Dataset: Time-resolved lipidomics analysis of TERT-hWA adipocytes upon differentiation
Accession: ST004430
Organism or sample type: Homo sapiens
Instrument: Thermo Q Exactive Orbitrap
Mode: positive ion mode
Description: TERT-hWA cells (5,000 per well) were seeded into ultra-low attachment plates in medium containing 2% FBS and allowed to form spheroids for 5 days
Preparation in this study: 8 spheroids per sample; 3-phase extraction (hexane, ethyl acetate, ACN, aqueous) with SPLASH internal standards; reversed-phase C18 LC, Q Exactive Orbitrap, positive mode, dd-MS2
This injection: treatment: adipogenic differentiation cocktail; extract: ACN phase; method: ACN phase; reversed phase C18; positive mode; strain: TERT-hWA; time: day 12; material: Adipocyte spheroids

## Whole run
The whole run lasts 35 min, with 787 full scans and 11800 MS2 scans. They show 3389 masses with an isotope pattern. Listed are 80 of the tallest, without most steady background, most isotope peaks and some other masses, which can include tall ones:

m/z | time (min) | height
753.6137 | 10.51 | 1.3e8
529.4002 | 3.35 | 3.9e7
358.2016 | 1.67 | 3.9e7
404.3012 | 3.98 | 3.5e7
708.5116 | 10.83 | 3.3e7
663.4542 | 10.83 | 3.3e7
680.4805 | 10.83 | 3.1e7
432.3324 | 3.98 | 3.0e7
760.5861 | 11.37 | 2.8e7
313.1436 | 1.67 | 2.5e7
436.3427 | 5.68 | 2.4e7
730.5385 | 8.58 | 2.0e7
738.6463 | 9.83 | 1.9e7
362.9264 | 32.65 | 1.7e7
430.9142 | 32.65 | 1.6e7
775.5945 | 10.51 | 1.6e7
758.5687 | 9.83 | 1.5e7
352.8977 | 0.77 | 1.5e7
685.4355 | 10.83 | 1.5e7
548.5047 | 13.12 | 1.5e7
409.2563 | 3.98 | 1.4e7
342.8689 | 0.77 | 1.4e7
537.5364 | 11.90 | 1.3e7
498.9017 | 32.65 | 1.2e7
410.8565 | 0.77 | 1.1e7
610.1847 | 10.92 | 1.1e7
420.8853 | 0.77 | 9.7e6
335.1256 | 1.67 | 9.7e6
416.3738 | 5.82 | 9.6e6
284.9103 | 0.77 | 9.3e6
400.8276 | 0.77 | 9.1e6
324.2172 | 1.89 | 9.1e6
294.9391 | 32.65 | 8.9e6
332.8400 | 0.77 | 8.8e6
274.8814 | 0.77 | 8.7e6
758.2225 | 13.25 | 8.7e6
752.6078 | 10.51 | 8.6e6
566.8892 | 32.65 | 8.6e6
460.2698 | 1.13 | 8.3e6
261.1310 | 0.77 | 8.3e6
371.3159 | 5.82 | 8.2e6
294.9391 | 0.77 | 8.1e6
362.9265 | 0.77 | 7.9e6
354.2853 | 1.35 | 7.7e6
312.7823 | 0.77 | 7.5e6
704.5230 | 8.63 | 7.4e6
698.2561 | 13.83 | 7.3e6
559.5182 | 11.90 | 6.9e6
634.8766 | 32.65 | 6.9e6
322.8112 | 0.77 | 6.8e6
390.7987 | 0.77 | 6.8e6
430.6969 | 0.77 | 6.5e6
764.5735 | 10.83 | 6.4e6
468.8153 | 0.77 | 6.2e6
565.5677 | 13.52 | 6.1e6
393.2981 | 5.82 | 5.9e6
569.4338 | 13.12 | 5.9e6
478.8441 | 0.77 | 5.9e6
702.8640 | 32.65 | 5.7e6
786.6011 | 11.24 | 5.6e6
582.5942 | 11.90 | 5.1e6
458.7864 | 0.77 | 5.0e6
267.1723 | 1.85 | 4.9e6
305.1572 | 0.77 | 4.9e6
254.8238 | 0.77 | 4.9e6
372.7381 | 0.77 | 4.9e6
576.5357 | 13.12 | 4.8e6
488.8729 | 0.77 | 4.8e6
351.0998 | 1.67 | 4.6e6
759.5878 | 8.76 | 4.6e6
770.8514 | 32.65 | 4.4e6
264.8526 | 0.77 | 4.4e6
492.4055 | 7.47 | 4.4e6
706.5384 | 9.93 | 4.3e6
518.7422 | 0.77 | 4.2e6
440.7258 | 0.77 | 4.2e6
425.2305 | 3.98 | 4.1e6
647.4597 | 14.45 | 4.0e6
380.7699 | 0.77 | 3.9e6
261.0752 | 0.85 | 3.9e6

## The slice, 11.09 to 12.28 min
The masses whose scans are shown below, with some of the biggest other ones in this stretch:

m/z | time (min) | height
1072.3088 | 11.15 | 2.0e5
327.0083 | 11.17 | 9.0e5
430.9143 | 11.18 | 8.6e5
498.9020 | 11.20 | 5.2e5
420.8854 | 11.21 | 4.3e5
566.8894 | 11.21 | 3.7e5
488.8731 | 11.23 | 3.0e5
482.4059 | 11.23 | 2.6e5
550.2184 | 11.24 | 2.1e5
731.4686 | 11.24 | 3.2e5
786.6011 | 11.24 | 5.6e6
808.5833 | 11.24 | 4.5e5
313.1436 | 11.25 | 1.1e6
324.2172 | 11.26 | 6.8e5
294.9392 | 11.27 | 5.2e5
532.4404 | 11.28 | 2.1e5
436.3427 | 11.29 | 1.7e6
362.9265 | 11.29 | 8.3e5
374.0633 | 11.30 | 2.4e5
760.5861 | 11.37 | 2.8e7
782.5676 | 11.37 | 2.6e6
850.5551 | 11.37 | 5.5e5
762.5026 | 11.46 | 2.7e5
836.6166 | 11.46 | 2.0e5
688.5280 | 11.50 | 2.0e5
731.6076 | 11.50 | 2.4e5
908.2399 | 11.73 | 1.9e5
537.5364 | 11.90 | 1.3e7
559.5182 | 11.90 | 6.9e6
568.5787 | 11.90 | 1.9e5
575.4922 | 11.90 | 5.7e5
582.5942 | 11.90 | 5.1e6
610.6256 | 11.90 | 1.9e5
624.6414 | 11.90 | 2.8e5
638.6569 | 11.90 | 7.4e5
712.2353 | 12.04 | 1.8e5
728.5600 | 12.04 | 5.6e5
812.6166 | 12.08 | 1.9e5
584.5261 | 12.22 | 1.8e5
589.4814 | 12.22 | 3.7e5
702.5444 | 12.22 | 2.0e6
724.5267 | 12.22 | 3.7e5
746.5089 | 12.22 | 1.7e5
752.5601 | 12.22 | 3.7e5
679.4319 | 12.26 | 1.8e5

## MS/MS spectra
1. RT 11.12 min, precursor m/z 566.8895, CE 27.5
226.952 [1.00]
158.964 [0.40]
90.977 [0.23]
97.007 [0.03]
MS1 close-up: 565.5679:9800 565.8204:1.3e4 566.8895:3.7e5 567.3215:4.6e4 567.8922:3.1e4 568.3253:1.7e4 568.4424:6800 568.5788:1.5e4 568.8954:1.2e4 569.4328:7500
Reads as salt cluster ion. (p = 0.80)

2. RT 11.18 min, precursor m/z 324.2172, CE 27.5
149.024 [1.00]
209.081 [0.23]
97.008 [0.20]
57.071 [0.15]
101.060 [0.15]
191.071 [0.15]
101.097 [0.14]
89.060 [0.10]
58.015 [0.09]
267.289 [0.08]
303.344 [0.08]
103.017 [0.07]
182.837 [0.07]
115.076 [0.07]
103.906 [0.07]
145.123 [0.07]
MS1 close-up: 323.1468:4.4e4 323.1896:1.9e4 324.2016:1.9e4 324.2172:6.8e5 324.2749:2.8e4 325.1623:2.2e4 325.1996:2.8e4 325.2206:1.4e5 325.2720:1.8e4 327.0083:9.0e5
Ion C18H30NO4+, likely [M+NH4]+ of C18H26O4; structure open. (p = 0.71). Likely class: Benzene and substituted derivatives.
Peaks: 209.081 C11H13O4+; 149.024 C8H5O3+; 145.123 C8H17O2+; 115.076 C6H11O2+; 101.097 C6H13O+; 101.060 C5H9O2+; 57.071 C4H9+
Structure candidates for C18H26O4 [M+NH4]+, most likely first: 2-O-heptyl 1-O-propyl benzene-1,2-dicarboxylate, CCCCCCCOC(=O)c1ccccc1C(=O)OCCC: 16%; CCCOC(=O)c1ccccc1C(=O)OC(C(C)C)C(C)C: 6%; 4-O-heptyl 1-O-propyl benzene-1,4-dicarboxylate, CCCCCCCOC(=O)c1ccc(C(=O)OCCC)cc1: 5%; 3-O-heptyl 1-O-propyl benzene-1,3-dicarboxylate, CCCCCCCOC(=O)c1cccc(C(=O)OCCC)c1: 3%; not listed: 70%

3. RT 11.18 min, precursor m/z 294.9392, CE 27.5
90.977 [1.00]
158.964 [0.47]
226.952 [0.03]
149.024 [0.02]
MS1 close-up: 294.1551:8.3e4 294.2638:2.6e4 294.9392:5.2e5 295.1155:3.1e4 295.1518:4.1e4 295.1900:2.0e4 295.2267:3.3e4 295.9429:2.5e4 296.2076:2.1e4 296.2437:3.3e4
Reads as salt cluster ion. (p = 0.80)

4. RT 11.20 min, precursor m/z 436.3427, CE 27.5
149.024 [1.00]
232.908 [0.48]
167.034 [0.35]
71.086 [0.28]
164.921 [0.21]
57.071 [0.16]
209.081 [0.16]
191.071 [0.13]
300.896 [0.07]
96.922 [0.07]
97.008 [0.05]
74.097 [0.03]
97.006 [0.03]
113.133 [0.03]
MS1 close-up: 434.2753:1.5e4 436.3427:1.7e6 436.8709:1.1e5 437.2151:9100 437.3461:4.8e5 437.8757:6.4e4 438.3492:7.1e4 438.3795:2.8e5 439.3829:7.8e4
[M+NH4]+ of C26H42O4; a weak lead is Diisononyl phthalate, CC(C)CCCCCCOC(=O)c1ccccc1C(=O)OCCCCCCC(C)C or something close to it. (p = 0.68).
Peaks: 209.081 C11H13O4+; 191.071 C11H11O3+; 167.034 C8H7O4+; 149.024 C8H5O3+; 71.086 C5H11+; 57.071 C4H9+
Structure candidates for C26H42O4 [M+NH4]+, most likely first: Diisononyl phthalate, CC(C)CCCCCCOC(=O)c1ccccc1C(=O)OCCCCCCC(C)C: 27%; 3-O-pentadecyl 1-O-propyl benzene-1,3-dicarboxylate, CCCCCCCCCCCCCCCOC(=O)c1cccc(C(=O)OCCC)c1: 3%; Dinonyl phthalate, CCCCCCCCCOC(=O)c1ccccc1C(=O)OCCCCCCCCC: 3%; Octyl decyl phthalate, CCCCCCCCCCOC(=O)c1ccccc1C(=O)OCCCCCCCC: 3%; not listed: 64%

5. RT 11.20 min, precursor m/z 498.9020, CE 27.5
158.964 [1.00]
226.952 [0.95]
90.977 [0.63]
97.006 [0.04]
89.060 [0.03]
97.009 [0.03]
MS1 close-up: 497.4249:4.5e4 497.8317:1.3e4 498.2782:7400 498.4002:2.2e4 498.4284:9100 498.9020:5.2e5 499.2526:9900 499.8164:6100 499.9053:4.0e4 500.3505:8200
Reads as salt cluster ion. (p = 0.96)

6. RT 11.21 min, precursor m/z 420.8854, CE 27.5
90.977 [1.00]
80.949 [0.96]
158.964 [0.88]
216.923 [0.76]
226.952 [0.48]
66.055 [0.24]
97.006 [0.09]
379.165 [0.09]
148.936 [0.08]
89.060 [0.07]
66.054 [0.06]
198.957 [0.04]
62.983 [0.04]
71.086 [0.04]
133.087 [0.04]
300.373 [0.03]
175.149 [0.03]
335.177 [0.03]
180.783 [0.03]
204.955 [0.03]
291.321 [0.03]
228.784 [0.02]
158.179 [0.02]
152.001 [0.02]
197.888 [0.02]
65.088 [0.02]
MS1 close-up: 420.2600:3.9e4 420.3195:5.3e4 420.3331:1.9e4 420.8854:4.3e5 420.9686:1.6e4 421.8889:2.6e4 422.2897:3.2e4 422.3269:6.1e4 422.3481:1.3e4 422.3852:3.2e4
Reads as inorganic or metal-containing ion. (p = 0.80)

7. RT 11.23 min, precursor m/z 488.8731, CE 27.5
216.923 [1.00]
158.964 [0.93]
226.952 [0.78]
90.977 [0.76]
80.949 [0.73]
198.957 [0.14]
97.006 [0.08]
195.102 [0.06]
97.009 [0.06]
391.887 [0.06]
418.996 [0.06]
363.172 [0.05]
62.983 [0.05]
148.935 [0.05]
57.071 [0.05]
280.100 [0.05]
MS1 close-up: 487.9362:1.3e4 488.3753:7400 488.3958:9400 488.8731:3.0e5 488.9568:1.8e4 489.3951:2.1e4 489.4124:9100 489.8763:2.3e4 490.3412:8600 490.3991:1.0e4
Reads as inorganic or metal-containing ion. (p = 0.80)

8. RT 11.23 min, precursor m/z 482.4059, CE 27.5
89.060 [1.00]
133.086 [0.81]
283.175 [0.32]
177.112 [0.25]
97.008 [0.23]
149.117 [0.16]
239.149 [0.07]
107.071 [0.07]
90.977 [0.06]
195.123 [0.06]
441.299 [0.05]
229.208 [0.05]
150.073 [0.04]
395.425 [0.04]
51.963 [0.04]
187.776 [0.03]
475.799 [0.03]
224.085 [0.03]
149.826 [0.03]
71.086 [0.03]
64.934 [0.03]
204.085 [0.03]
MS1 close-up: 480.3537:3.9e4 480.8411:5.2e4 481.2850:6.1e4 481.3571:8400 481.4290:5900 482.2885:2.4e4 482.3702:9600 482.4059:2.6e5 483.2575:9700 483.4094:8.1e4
Ion C25H56NO7+, likely [M+NH4]+ of C25H52O7; structure open. (p = 0.89). Likely class: Organooxygen compounds.
Peaks: 283.175 C12H27O7+; 239.149 C10H23O6+; 195.123 C8H19O5+; 149.117 C7H17O3+; 107.071 C4H11O3+
Structure candidates for C25H52O7 [M+NH4]+, most likely first: CCCCCCCCCCCCCOCCOCCOCCOCCOCCOCCO: 27%; CCCCCCCCCCCC(C)OCCOCCOCCOCCOCCOCCO (in silico): 8%; not listed: 65%

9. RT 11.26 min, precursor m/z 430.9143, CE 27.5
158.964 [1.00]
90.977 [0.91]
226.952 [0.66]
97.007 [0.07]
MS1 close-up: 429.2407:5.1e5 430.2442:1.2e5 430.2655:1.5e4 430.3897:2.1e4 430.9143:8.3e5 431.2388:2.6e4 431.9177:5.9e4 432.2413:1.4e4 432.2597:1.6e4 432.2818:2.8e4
Reads as salt cluster ion. (p = 0.84)

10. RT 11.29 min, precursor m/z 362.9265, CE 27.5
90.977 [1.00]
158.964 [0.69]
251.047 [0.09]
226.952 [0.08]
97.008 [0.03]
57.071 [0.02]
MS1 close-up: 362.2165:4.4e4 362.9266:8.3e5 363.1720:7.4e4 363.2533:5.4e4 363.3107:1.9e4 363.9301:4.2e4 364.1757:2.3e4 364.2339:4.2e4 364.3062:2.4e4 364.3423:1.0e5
Reads as salt cluster ion. (p = 0.94)

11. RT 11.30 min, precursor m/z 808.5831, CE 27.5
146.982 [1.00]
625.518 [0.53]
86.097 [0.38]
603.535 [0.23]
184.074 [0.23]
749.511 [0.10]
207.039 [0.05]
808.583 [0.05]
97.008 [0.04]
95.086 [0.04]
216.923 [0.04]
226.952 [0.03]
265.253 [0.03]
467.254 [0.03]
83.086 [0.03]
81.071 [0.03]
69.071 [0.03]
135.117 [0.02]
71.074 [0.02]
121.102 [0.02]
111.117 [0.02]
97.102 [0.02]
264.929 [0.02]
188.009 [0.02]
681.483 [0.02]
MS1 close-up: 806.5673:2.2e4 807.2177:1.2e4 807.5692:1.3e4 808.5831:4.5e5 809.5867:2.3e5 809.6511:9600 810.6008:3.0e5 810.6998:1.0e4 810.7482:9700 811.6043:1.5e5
Ion C44H84NNaO8P+, likely [M+Na]+ of C44H84NO8P; structure open. (p = 0.71). Likely class: Glycerophospholipids.
Peaks: 808.583 precursor; 749.511 C41H75NaO8P+; 207.039 C5H13NaO5P+; 146.982 C2H5NaO4P+; 86.097 C5H12N+

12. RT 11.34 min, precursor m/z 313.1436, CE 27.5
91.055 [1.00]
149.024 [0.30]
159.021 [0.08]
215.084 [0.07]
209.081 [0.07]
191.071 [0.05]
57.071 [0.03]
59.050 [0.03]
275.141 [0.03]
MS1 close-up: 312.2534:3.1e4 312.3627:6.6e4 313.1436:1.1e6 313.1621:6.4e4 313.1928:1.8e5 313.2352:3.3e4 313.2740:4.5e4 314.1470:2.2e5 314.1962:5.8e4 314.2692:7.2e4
[M+H]+ of C19H20O4; probably Benzyl butyl phthalate, CCCCOC(=O)c1ccccc1C(=O)OCc1ccccc1 or a near isomer. (p = 0.83). Likely class: Benzene and substituted derivatives.
Peaks: 209.081 C11H13O4+; 191.071 C11H11O3+; 149.024 C8H5O3+; 91.055 C7H7+

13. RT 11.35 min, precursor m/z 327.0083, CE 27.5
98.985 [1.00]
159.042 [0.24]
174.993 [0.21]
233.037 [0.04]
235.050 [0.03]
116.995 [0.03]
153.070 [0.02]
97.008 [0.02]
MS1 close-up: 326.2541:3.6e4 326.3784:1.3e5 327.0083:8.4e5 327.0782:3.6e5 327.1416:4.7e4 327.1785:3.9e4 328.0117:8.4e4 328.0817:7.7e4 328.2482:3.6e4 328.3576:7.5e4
Tentative composition C9H19Cl3O4P+.

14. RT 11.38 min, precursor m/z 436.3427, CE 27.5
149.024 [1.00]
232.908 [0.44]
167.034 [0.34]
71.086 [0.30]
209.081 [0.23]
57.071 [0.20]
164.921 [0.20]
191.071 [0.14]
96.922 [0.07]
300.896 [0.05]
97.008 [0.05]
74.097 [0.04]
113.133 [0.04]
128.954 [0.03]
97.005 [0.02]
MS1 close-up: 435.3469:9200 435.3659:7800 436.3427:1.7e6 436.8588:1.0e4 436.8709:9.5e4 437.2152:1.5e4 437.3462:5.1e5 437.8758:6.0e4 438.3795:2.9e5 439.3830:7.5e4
[M+NH4]+ of C26H42O4; a weak lead is Diisononyl phthalate, CC(C)CCCCCCOC(=O)c1ccccc1C(=O)OCCCCCCC(C)C or something close to it. (p = 0.68). Likely class: Benzene and substituted derivatives.
Peaks: 209.081 C11H13O4+; 191.071 C11H11O3+; 167.034 C8H7O4+; 149.024 C8H5O3+; 71.086 C5H11+; 57.071 C4H9+
Structure candidates for C26H42O4 [M+NH4]+, most likely first: Diisononyl phthalate, CC(C)CCCCCCOC(=O)c1ccccc1C(=O)OCCCCCCC(C)C: 27%; 3-O-pentadecyl 1-O-propyl benzene-1,3-dicarboxylate, CCCCCCCCCCCCCCCOC(=O)c1cccc(C(=O)OCCC)c1: 3%; Dinonyl phthalate, CCCCCCCCCOC(=O)c1ccccc1C(=O)OCCCCCCCCC: 3%; Octyl decyl phthalate, CCCCCCCCCCOC(=O)c1ccccc1C(=O)OCCCCCCCC: 3%; not listed: 64%

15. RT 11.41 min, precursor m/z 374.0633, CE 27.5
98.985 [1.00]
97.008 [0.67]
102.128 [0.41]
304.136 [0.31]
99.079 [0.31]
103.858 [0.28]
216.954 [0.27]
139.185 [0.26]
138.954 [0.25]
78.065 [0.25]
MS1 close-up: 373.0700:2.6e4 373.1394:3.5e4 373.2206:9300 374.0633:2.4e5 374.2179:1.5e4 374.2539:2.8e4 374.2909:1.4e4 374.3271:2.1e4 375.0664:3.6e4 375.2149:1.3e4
Reads as inorganic or metal-containing ion. This scan alone may not settle the call. (p = 0.78)

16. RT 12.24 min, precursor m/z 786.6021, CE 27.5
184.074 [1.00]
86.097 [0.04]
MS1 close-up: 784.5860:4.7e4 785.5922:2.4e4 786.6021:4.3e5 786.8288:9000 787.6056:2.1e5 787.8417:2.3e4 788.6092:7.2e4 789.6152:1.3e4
This mass peaks at the same time as that of scan 11, and the two masses fit one molecule, C44H84NO8P, as [M+Na]+ there and [M+H]+ here. Fragments are those of a phosphatidylcholine. Mass fits PC 36:2, C44H84NO8P, as [M+H]+.
Peaks: 184.074 C5H15NO4P+; 86.097 C5H12N+

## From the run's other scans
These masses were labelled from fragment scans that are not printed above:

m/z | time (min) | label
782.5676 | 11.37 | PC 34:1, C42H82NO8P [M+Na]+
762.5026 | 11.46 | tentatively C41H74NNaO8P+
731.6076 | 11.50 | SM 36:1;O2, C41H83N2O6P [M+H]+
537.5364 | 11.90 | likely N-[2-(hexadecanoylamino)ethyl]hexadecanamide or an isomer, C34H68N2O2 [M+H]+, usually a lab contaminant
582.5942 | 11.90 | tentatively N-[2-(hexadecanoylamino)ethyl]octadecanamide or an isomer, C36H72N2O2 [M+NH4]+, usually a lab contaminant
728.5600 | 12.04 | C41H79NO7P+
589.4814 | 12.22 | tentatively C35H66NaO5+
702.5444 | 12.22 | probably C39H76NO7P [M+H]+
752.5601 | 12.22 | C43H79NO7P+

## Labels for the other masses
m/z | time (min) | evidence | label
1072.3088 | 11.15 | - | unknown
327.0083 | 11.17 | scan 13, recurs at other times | tentatively C9H19Cl3O4P+ (perhaps background, or a peak's tail)
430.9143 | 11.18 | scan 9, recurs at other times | probably a salt cluster ion (perhaps background, or a peak's tail)
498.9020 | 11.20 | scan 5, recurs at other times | probably a salt cluster ion (perhaps background, or a peak's tail)
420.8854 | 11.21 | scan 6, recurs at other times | probably an inorganic or metal-containing ion (perhaps background, or a peak's tail)
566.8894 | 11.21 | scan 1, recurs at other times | probably a salt cluster ion (perhaps background, or a peak's tail)
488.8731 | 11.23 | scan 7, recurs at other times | probably an inorganic or metal-containing ion (perhaps background, or a peak's tail)
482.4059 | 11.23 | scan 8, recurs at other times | probably C25H52O7 [M+NH4]+ (perhaps background, or a peak's tail)
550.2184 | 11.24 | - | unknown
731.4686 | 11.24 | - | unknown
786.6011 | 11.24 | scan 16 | PC 36:2, C44H84NO8P [M+H]+
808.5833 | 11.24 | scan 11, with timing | probably [M+Na]+ of the molecule that gives 786.6011 (PC 36:2)
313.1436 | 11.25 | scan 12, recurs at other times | likely Benzyl butyl phthalate or an isomer, C19H20O4 [M+H]+, usually a lab contaminant (perhaps background, or a peak's tail)
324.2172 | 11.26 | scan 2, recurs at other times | probably C18H26O4 [M+NH4]+ (perhaps background, or a peak's tail)
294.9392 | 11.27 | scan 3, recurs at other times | probably a salt cluster ion (perhaps background, or a peak's tail)
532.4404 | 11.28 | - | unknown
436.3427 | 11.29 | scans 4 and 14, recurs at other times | tentatively Diisononyl phthalate or an isomer, C26H42O4 [M+NH4]+, usually a lab contaminant (perhaps background, or a peak's tail)
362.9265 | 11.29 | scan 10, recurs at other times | probably a salt cluster ion (perhaps background, or a peak's tail)
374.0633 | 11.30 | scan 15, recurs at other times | probably an inorganic or metal-containing ion (perhaps background, or a peak's tail)
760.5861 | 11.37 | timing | probably [M+H]+ of the molecule that gives 782.5676 (PC 34:1)
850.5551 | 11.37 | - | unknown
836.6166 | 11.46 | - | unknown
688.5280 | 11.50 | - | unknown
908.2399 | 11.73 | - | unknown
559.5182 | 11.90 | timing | probably [M+Na]+ of the molecule that gives 537.5364 (likely N-[2-(hexadecanoylamino)ethyl]hexadecanamide or an isomer), usually a lab contaminant
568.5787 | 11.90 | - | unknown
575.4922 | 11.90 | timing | probably [M+K]+ of the molecule that gives 537.5364 (likely N-[2-(hexadecanoylamino)ethyl]hexadecanamide or an isomer), usually a lab contaminant
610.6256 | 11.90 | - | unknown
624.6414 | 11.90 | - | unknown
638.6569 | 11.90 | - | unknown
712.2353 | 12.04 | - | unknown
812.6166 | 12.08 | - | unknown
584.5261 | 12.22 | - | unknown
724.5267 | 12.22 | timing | probably [M+Na]+ of the molecule that gives 702.5444 (C39H76NO7P)
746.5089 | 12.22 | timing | probably [M+2Na-H]+ of the molecule that gives 702.5444 (C39H76NO7P)
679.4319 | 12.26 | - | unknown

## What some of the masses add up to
- At 11.24 min, 2 masses probably come from one molecule, PC 36:2 (C44H84NO8P): 786.6011 [M+H]+ and 808.5833 [M+Na]+.
- At 11.37 min, 2 masses probably come from one molecule, PC 34:1 (C42H82NO8P): 782.5676 [M+Na]+ and 760.5861 [M+H]+.
- At 11.90 min, 3 masses probably come from one molecule, likely N-[2-(hexadecanoylamino)ethyl]hexadecanamide or an isomer (C34H68N2O2), usually a lab contaminant: 537.5364 [M+H]+, 559.5182 [M+Na]+ and 575.4922 [M+K]+.
- At 12.22 min, 3 masses probably come from one molecule, C39H76NO7P: 702.5444 [M+H]+, 724.5267 [M+Na]+ and 746.5089 [M+2Na-H]+.